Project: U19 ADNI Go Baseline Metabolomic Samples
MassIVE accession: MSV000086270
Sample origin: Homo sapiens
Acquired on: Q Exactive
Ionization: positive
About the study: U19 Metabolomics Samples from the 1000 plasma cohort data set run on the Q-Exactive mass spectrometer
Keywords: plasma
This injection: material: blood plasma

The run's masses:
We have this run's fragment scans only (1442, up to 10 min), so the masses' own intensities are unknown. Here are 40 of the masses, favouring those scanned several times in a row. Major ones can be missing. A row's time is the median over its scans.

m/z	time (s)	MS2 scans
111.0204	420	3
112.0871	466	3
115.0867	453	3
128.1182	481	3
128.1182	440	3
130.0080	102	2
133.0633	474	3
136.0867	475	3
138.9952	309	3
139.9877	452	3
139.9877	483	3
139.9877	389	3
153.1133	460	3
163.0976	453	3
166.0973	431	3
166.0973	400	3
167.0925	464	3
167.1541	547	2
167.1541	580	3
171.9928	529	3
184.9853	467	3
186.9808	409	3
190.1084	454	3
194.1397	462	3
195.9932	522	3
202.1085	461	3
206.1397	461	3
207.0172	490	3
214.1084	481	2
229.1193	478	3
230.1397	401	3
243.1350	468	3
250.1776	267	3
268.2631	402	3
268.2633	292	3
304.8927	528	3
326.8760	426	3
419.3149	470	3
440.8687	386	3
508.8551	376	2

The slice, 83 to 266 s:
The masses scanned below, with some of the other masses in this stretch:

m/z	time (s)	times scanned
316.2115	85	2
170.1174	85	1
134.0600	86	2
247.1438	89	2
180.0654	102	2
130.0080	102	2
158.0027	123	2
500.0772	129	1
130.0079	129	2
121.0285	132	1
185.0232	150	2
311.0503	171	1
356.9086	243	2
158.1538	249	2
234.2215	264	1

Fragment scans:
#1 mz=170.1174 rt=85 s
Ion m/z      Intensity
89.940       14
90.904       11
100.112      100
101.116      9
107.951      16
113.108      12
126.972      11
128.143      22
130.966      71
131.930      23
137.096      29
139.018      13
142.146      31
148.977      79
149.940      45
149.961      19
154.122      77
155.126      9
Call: Best ion formula, uncertain: C9H16NO2+. Much of the strong signal is not assigned to this ion.

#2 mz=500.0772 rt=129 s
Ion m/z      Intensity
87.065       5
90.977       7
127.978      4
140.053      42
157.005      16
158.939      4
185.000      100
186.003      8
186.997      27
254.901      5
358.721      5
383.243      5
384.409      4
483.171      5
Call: Best ion formula, uncertain: C21H23ClNO9S+.
Ranked candidates for C21H22ClNO9S [M+H]+:
  O=C(O)C1OC(OC(=O)C(c2c(O)cccc2Cl)N2CCc3sccc3C2)C(O)C(O)C1O (in silico), p=11%
  other, p=89%
Fragment ions:
  185.000 C8H6ClO3+
  157.005 C7H6ClO2+
  140.053 C7H10NS+

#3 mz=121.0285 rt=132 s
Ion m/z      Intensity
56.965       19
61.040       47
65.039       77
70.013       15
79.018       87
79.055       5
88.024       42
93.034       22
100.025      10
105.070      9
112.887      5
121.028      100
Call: Best ion formula, uncertain: C7H5O2+.
Ranked candidates for C7H6O3 [M+H-H2O]+:
  Salicylic acid, O=C(O)c1ccccc1O, p=39%
  other, p=61%
Fragment ions:
  121.028 C7H5O2+ (precursor)
  93.034 C6H5O+ (loss of CO)
  79.018 C5H3O+ (loss of C2H2O)
  65.039 C5H5+ (loss of C2O2)

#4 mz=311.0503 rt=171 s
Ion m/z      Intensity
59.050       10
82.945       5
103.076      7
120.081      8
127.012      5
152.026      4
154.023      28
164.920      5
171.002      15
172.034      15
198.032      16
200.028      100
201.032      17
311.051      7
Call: By mass alone: 103.076 C5H11O2+. No formula scored well. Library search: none.

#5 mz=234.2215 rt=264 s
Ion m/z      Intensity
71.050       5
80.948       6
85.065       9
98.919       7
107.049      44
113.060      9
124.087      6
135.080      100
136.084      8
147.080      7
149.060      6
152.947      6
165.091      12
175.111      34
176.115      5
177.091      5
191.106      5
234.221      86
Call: Ion formula C16H28N+; adduct and structure open. This scan alone may not settle the call. Much of the strong signal is not assigned to this ion.

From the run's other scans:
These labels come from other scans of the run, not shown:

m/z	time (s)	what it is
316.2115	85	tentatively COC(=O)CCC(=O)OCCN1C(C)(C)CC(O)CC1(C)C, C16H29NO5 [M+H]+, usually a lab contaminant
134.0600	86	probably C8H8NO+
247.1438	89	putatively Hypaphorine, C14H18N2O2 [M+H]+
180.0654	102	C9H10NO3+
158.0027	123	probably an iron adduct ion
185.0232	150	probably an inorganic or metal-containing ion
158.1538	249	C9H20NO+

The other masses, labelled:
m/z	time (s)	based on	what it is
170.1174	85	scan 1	tentatively C9H16NO2+ (the spectrum may be mixed)
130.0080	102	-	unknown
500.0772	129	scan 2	tentatively C21H23ClNO9S+
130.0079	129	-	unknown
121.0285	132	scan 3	tentatively C7H5O2+
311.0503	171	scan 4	unknown
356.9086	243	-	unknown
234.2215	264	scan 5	probably C16H28N+ (the spectrum may be mixed)